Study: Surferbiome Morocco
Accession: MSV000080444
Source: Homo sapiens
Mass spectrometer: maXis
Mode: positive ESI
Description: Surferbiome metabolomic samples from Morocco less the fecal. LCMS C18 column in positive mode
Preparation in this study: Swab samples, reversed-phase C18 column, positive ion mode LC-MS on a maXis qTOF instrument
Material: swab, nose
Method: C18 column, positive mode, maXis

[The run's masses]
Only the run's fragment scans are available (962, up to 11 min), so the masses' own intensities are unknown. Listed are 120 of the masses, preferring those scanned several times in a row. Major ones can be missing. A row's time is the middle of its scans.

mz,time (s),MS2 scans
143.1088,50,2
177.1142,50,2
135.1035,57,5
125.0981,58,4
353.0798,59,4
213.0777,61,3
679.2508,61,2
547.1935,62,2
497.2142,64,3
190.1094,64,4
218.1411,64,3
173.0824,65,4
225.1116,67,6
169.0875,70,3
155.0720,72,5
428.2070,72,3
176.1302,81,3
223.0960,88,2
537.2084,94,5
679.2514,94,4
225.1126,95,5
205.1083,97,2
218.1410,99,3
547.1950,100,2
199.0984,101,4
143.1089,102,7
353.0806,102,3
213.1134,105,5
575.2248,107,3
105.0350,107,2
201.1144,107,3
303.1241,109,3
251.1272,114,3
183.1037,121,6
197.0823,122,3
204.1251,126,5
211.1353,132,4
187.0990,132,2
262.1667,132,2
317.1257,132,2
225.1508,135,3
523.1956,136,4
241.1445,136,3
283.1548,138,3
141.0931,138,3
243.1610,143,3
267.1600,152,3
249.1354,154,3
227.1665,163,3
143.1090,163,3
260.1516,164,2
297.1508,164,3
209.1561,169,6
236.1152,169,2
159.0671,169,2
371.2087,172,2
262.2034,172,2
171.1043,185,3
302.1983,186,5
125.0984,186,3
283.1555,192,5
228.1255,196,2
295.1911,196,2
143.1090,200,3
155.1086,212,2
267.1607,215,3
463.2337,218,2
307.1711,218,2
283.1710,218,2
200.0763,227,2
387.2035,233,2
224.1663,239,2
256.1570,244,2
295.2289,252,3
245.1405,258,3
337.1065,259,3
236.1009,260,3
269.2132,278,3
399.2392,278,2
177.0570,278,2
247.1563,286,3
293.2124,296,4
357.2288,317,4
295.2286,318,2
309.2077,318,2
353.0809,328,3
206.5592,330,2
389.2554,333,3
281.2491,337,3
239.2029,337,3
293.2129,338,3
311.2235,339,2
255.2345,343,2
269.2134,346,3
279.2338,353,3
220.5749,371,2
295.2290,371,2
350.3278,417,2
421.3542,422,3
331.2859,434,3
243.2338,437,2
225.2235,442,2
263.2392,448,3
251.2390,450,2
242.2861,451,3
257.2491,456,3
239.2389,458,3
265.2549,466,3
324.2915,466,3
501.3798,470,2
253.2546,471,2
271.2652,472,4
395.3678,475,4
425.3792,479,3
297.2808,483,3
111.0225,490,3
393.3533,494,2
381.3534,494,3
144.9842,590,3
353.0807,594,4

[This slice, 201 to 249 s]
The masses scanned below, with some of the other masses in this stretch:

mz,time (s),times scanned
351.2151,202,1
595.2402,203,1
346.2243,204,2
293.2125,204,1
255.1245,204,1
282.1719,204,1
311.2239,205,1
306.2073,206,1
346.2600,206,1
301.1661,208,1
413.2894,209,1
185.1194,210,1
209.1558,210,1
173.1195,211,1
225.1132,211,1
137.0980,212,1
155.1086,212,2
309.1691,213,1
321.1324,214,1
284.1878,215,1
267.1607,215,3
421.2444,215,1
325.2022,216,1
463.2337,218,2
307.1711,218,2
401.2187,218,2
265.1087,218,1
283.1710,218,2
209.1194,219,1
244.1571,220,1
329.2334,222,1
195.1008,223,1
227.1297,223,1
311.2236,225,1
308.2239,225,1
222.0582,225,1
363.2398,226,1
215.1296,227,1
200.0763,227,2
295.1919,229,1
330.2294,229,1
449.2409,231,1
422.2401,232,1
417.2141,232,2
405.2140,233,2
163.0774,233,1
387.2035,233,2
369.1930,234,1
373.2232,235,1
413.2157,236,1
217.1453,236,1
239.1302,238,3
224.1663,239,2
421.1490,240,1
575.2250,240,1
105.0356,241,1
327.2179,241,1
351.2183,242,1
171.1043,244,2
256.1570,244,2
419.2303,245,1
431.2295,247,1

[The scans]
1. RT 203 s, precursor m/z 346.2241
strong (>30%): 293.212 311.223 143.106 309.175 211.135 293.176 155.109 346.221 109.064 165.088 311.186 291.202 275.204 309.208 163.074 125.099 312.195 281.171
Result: Ion formula probably C17H32NO6+. This spectrum alone may not be enough to confirm it.

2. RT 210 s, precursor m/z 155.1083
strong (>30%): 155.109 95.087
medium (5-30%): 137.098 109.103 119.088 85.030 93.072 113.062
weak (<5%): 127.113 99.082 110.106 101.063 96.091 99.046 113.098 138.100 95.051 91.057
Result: Ion formula C9H15O2+; adduct and structure open. Confidence 1.00.
Fragment ions: 155.109 precursor; 137.098 C9H13O+ loss of H2O; 127.113 C8H15O+ loss of CO; 119.088 C9H11+ loss of 2 H2O; 113.098 C7H13O+ loss of C2H2O; 113.062 C6H9O2+ loss of C3H6; 109.103 C8H13+ loss of CH2O2; 99.082 C6H11O+ loss of C3H4O; 99.046 C5H7O2+ loss of C4H8; 95.087 C7H11+ loss of C2H4O2; 95.051 C6H7O+ loss of C3H8O; 93.072 C7H9+ loss of C2H6O2; 91.057 C7H7+; 85.030 C4H5O2+ loss of C5H10

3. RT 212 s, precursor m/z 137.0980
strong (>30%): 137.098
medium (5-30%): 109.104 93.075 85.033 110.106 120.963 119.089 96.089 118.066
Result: Ion formula probably C9H13O+.

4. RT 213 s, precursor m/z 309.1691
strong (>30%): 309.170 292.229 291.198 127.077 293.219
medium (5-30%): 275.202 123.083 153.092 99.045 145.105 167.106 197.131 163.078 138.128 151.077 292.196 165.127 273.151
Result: Ion formula probably C17H25O5+. This spectrum alone may not be enough to confirm it.

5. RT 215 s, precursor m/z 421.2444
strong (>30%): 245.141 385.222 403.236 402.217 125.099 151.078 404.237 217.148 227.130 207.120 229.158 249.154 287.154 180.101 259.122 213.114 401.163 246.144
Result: Neutral losses: H2O to 403.236, 2 H2O to 385.222. By mass alone: 125.099 C8H13O+. Formula: undetermined. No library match.

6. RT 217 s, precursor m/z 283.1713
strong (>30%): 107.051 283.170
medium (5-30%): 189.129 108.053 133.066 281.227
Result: Ion formula C19H23O2+; adduct and structure open. Confidence 1.00.
Structure candidates for C19H24O3 [M+H-H2O]+, most likely first: Centrolobol, Oc1ccc(CCCCC(O)CCc2ccc(O)cc2)cc1, p=0.10; other, p=0.90
Fragment ions: 283.170 precursor; 189.129 C13H17O+ loss of C6H6O; 133.066 C9H9O+; 107.051 C7H7O+

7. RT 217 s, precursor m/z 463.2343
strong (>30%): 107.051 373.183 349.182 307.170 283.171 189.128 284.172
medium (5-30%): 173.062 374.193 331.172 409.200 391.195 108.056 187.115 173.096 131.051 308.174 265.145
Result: C25H35O8+; most likely C25H34O8 as [M+H]+. No structure assigned. Confidence 0.95.
Structure candidates for C25H34O8 [M+H]+, most likely first: OCC1OC(OC(CCCCc2ccc(O)cc2)CCc2ccc(O)cc2)C(O)C(O)C1O, p=0.10; other, p=0.90
Fragment ions: 409.200 C25H29O5+ loss of 3 H2O; 391.195 C25H27O4+; 373.183 C25H25O3+; 349.182 C23H25O3+; 331.172 C23H23O2+; 283.171 C19H23O2+; 265.145 C15H21O4+; 189.128 C13H17O+; 173.096 C12H13O+; 173.062 C11H9O2+; 131.051 C9H7O+; 107.051 C7H7O+

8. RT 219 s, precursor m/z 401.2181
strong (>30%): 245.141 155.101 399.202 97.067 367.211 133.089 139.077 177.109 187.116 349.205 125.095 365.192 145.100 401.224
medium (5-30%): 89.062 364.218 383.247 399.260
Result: By mass alone: 89.062 C4H9O2+. Often a marker: 89.062 (polyethylene glycol unit); isomers are possible. Formula: undetermined. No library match.

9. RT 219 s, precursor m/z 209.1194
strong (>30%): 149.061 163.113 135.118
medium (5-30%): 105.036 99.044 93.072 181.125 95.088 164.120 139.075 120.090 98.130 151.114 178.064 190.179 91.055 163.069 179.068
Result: Ion formula C12H17O3+; adduct and structure open. Confidence 0.98.
Fragment ions: 181.125 C11H17O2+ loss of CO; 163.113 C11H15O+ loss of CH2O2; 151.114 C10H15O+ loss of C2H2O2; 149.061 C9H9O2+ loss of C3H8O; 135.118 C10H15+ loss of C2H2O3; 105.036 C7H5O+; 99.044 C5H7O2+; 95.088 C7H11+; 93.072 C7H9+; 91.055 C7H7+

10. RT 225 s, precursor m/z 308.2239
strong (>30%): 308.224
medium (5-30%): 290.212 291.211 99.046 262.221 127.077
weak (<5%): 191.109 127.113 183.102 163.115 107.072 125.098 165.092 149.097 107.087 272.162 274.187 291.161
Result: Ion formula C18H30NO3+; adduct and structure open. Confidence 0.95.
Structure candidates for C18H29NO3 [M+H]+, most likely first: O=C(O)CC1(CN2CC3(CCCCC3)CC2=O)CCCCC1, p=0.17; other, p=0.83
Fragment ions: 308.224 precursor; 290.212 C18H28NO2+ loss of H2O; 262.221 C17H28NO+ loss of CH2O2; 191.109 C12H15O2+; 183.102 C10H15O3+; 165.092 C10H13O2+; 149.097 C10H13O+; 127.113 C8H15O+; 127.077 C7H11O2+; 125.098 C8H13O+; 107.087 C8H11+; 107.072 C4H11O3+; 99.046 C5H7O2+

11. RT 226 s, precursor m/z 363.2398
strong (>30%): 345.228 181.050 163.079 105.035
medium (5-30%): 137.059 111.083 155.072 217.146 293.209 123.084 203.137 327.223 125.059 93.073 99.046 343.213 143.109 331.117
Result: Neutral losses: H2O to 345.228. Formula: undetermined. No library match.

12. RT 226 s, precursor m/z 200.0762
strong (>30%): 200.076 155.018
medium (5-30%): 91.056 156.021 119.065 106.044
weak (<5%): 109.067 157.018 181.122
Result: Ion formula C9H14NO2S+; adduct and structure open. Confidence 1.00.
Fragment ions: 200.076 precursor; 155.018 C7H7O2S+ loss of C2H7N; 109.067 C7H9O+ loss of C2H5NOS; 91.056 C7H7+

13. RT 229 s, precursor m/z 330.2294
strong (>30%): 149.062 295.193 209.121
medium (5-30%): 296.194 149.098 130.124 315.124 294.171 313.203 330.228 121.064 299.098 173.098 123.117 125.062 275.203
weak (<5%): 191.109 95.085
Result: Ion formula probably C17H32NO5+. Confidence 0.61.
Fragment ions: 330.228 precursor; 313.203 C17H29O5+ loss of NH3; 295.193 C17H27O4+ loss of H2O + NH3; 173.098 C12H13O+; 149.098 C10H13O+; 149.062 C9H9O2+; 130.124 C7H16NO+; 125.062 C7H9O2+; 123.117 C9H15+; 95.085 C7H11+

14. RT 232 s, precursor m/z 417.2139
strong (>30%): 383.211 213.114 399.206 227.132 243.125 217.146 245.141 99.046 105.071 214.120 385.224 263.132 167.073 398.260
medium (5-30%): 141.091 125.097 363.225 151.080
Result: Ion formula probably C20H33O9+. This spectrum alone may not be enough to confirm it. Confidence 0.63.
Fragment ions: 399.206 C20H31O8+ loss of H2O; 245.141 C12H21O5+; 243.125 C12H19O5+; 227.132 C12H19O4+; 217.146 C11H21O4+; 213.114 C11H17O4+; 167.073 C9H11O3+; 141.091 C8H13O2+; 125.097 C8H13O+; 105.071 C8H9+; 99.046 C5H7O2+

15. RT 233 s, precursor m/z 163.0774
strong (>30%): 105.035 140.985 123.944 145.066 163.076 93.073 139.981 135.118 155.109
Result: Ion formula probably C10H11O2+. May be an in-source fragment.

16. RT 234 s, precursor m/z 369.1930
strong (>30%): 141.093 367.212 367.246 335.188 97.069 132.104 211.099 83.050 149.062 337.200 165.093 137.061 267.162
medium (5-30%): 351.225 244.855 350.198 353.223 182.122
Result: By mass alone: 132.104 C6H14NO2+. Formula: undetermined. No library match.

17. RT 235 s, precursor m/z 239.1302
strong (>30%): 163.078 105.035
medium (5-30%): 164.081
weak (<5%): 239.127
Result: C13H19O4+; most likely C13H18O4 as [M+H]+. No structure assigned. Confidence 1.00.
Fragment ions: 163.078 C10H11O2+ loss of C3H8O2; 105.035 C7H5O+

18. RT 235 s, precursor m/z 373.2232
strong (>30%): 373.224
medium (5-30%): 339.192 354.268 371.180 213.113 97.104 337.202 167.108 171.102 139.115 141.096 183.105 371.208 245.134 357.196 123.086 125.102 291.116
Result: Ion formula probably C19H33O7+. Another ion of the same compound would help confirm this.

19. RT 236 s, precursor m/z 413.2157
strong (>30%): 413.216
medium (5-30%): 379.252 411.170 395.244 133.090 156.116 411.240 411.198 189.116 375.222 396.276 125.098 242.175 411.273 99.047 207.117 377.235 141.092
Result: Ion formula C19H34NaO8+; adduct and structure open. Another ion of the same compound would help confirm this.

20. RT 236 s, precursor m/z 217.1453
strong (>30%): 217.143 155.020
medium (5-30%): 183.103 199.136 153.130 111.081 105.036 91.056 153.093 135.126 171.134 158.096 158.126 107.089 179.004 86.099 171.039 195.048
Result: Ion formula probably C11H21O4+. A better scan would help confirm this. Much of the strong signal is not assigned to this ion.

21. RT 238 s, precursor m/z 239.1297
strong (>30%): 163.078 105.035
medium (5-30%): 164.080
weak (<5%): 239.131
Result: C13H19O4+; most likely C13H18O4 as [M+H]+. No structure assigned. A better scan would help confirm this. Confidence 0.93.
Structure candidates for C13H18O4 [M+H]+, most likely first: 1-(2-hydroxypropoxy)propan-2-yl benzoate, CC(O)COCC(C)OC(=O)c1ccccc1, p=0.17; 1-(1-hydroxypropan-2-yloxy)propan-2-yl benzoate, CC(CO)OCC(C)OC(=O)c1ccccc1, p=0.08; 2-(2-hydroxypropoxy)propyl benzoate, CC(O)COC(C)COC(=O)c1ccccc1, p=0.08; 3-(3-hydroxypropoxy)propyl benzoate, O=C(OCCCOCCCO)c1ccccc1, p=0.05; 2-(1-hydroxypropan-2-yloxy)propyl benzoate, CC(CO)OC(C)COC(=O)c1ccccc1, p=0.04; other, p=0.58
Fragment ions: 239.131 precursor; 163.078 C10H11O2+ loss of C3H8O2; 105.035 C7H5O+

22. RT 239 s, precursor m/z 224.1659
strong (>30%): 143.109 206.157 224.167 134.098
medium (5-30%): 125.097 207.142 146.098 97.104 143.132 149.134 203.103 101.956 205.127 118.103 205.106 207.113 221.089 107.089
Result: Ion formula probably C13H22NO2+. Confidence 0.89.
Fragment ions: 224.167 precursor; 207.142 C13H19O2+ loss of NH3; 206.157 C13H20NO+ loss of H2O; 149.134 C11H17+ loss of C2H5NO2; 146.098 C10H12N+; 143.109 C8H15O2+ loss of C5H7N; 134.098 C9H12N+ loss of C4H10O2; 125.097 C8H13O+ loss of C5H9NO

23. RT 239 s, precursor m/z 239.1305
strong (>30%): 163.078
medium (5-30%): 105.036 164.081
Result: C13H19O4+; most likely C13H18O4 as [M+H]+. No structure assigned. Confidence 1.00. Likely class: Benzene and substituted derivatives.
Fragment ions: 163.078 C10H11O2+ loss of C3H8O2; 105.036 C7H5O+

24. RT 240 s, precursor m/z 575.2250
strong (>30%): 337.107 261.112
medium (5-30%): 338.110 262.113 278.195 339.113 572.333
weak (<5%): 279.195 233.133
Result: Ion formula probably C31H36NaO9+. Confidence 0.60.

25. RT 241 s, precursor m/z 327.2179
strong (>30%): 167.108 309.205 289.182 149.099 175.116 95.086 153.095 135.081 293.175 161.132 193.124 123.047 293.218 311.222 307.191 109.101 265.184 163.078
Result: Ion formula probably C18H31O5+.

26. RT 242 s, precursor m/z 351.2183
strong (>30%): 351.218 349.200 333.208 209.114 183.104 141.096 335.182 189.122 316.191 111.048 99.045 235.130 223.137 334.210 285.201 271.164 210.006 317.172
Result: Ion formula probably C18H32NaO5+. Another ion of the same compound would help confirm this.

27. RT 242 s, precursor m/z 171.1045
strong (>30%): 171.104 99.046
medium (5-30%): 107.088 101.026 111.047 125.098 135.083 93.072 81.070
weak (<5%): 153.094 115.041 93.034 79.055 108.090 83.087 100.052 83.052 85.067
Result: C9H15O3+; most likely C9H14O3 as [M+H]+. No structure assigned. Confidence 0.94.
Fragment ions: 171.104 precursor; 135.083 C9H11O+ loss of 2 H2O; 125.098 C8H13O+ loss of CH2O2; 115.041 C5H7O3+ loss of C4H8; 101.026 C4H5O3+ loss of C5H10; 99.046 C5H7O2+ loss of C4H8O; 93.034 C6H5O+; 85.067 C5H9O+ loss of C4H6O2; 83.087 C6H11+ loss of C3H4O3; 83.052 C5H7O+ loss of C4H8O2; 81.070 C6H9+ loss of C3H6O3; 79.055 C6H7+ loss of C3H8O3

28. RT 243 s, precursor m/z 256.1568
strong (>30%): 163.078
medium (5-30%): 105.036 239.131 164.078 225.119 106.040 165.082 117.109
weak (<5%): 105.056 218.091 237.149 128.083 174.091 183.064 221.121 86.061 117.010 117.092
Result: Ion formula probably C13H22NO4+. Confidence 0.54.
Fragment ions: 239.131 C13H19O4+ loss of NH3; 221.121 C13H17O3+ loss of H2O + NH3; 174.091 C11H12NO+; 163.078 C10H11O2+; 117.092 C6H13O2+; 105.056 C4H9O3+; 105.036 C7H5O+; 86.061 C4H8NO+

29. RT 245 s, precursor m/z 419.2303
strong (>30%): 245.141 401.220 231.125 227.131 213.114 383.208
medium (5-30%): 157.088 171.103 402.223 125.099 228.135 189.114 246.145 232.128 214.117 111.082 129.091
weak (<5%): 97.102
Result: Ion formula probably C20H35O9+.
Fragment ions: 401.220 C20H33O8+ loss of H2O; 383.208 C20H31O7+ loss of 2 H2O; 245.141 C12H21O5+; 231.125 C11H19O5+; 227.131 C12H19O4+; 213.114 C11H17O4+; 189.114 C9H17O4+; 171.103 C9H15O3+; 157.088 C8H13O3+; 129.091 C7H13O2+; 125.099 C8H13O+; 111.082 C7H11O+; 97.102 C7H13+

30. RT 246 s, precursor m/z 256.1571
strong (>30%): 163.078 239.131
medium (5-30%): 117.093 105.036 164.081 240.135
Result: C13H22NO4+; most likely C13H18O4 as [M+NH4]+. No structure assigned. Confidence 0.95.
Structure candidates for C13H18O4 [M+NH4]+, most likely first: 1-(2-hydroxypropoxy)propan-2-yl benzoate, CC(O)COCC(C)OC(=O)c1ccccc1, p=0.28; 1-(1-hydroxypropan-2-yloxy)propan-2-yl benzoate, CC(CO)OCC(C)OC(=O)c1ccccc1, p=0.09; 2-(2-hydroxypropoxy)propyl benzoate, CC(O)COC(C)COC(=O)c1ccccc1, p=0.07; 2-(1-hydroxypropan-2-yloxy)propyl benzoate, CC(CO)OC(C)COC(=O)c1ccccc1, p=0.03; other, p=0.53
Fragment ions: 239.131 C13H19O4+ loss of NH3; 163.078 C10H11O2+; 117.093 C6H13O2+

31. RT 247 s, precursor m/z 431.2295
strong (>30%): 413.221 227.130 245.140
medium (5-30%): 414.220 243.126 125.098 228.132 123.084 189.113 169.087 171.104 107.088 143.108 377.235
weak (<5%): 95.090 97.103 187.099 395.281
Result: C21H35O9+; most likely C21H34O9 as [M+H]+. No structure assigned. Confidence 0.84.
Fragment ions: 413.221 C21H33O8+ loss of H2O; 245.140 C12H21O5+; 243.126 C12H19O5+; 227.130 C12H19O4+; 189.113 C9H17O4+; 187.099 C9H15O4+; 171.104 C9H15O3+; 169.087 C9H13O3+; 143.108 C8H15O2+; 125.098 C8H13O+; 107.088 C8H11+; 97.103 C7H13+

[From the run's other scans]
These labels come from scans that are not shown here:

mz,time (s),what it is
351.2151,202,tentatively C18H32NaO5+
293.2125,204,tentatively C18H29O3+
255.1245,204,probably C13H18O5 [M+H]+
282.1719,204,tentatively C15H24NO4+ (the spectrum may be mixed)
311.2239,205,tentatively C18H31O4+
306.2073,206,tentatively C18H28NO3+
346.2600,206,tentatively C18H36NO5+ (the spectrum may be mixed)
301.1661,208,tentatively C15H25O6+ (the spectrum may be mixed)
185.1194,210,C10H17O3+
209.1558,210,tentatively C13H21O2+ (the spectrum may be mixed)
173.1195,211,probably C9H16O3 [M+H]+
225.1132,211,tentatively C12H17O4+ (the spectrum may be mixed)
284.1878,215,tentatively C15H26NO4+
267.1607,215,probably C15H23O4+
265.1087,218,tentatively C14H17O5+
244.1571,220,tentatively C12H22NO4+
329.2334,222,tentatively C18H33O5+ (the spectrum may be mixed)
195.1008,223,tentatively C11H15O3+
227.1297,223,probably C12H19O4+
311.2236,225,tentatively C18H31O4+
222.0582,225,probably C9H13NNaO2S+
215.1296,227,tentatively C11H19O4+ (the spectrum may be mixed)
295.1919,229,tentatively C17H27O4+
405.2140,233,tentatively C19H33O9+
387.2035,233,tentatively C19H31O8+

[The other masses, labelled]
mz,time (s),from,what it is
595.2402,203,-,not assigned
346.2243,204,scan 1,tentatively C17H32NO6+
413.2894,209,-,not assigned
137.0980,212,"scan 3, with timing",probably [M+H-2H2O]+ of the molecule that gives 173.1195 (C9H16O3)
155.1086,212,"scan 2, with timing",probably [M+H-H2O]+ of the molecule that gives 173.1195 (C9H16O3)
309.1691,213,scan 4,tentatively C17H25O5+
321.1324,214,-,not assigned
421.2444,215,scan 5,not assigned
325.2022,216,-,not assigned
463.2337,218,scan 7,probably C25H34O8 [M+H]+
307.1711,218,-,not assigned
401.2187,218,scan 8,not assigned
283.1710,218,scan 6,C19H23O2+
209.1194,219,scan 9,C12H17O3+
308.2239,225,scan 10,C18H30NO3+
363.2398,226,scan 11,not assigned
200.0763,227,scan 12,C9H14NO2S+
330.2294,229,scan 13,tentatively C17H32NO5+
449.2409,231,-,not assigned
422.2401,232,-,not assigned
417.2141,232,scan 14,tentatively C20H33O9+
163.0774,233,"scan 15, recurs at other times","tentatively C10H11O2+ (perhaps background, or a peak's tail)"
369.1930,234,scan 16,not assigned
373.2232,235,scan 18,tentatively C19H33O7+
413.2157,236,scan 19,probably C19H34NaO8+
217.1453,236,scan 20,tentatively C11H21O4+ (the spectrum may be mixed)
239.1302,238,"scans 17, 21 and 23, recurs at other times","probably C13H18O4 [M+H]+ (perhaps background, or a peak's tail)"
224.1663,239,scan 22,tentatively C13H22NO2+
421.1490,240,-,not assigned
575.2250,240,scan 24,tentatively C31H36NaO9+
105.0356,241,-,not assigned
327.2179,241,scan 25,tentatively C18H31O5+
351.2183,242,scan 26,tentatively C18H32NaO5+
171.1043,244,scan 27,probably C9H14O3 [M+H]+
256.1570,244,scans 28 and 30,probably C13H18O4 [M+NH4]+
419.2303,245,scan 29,tentatively C20H35O9+
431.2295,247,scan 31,probably C21H34O9 [M+H]+

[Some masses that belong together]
- At 211 s, 3 masses probably come from one molecule, C9H16O3: 173.1195 [M+H]+, 155.1086 [M+H-H2O]+ and 137.0980 [M+H-2H2O]+.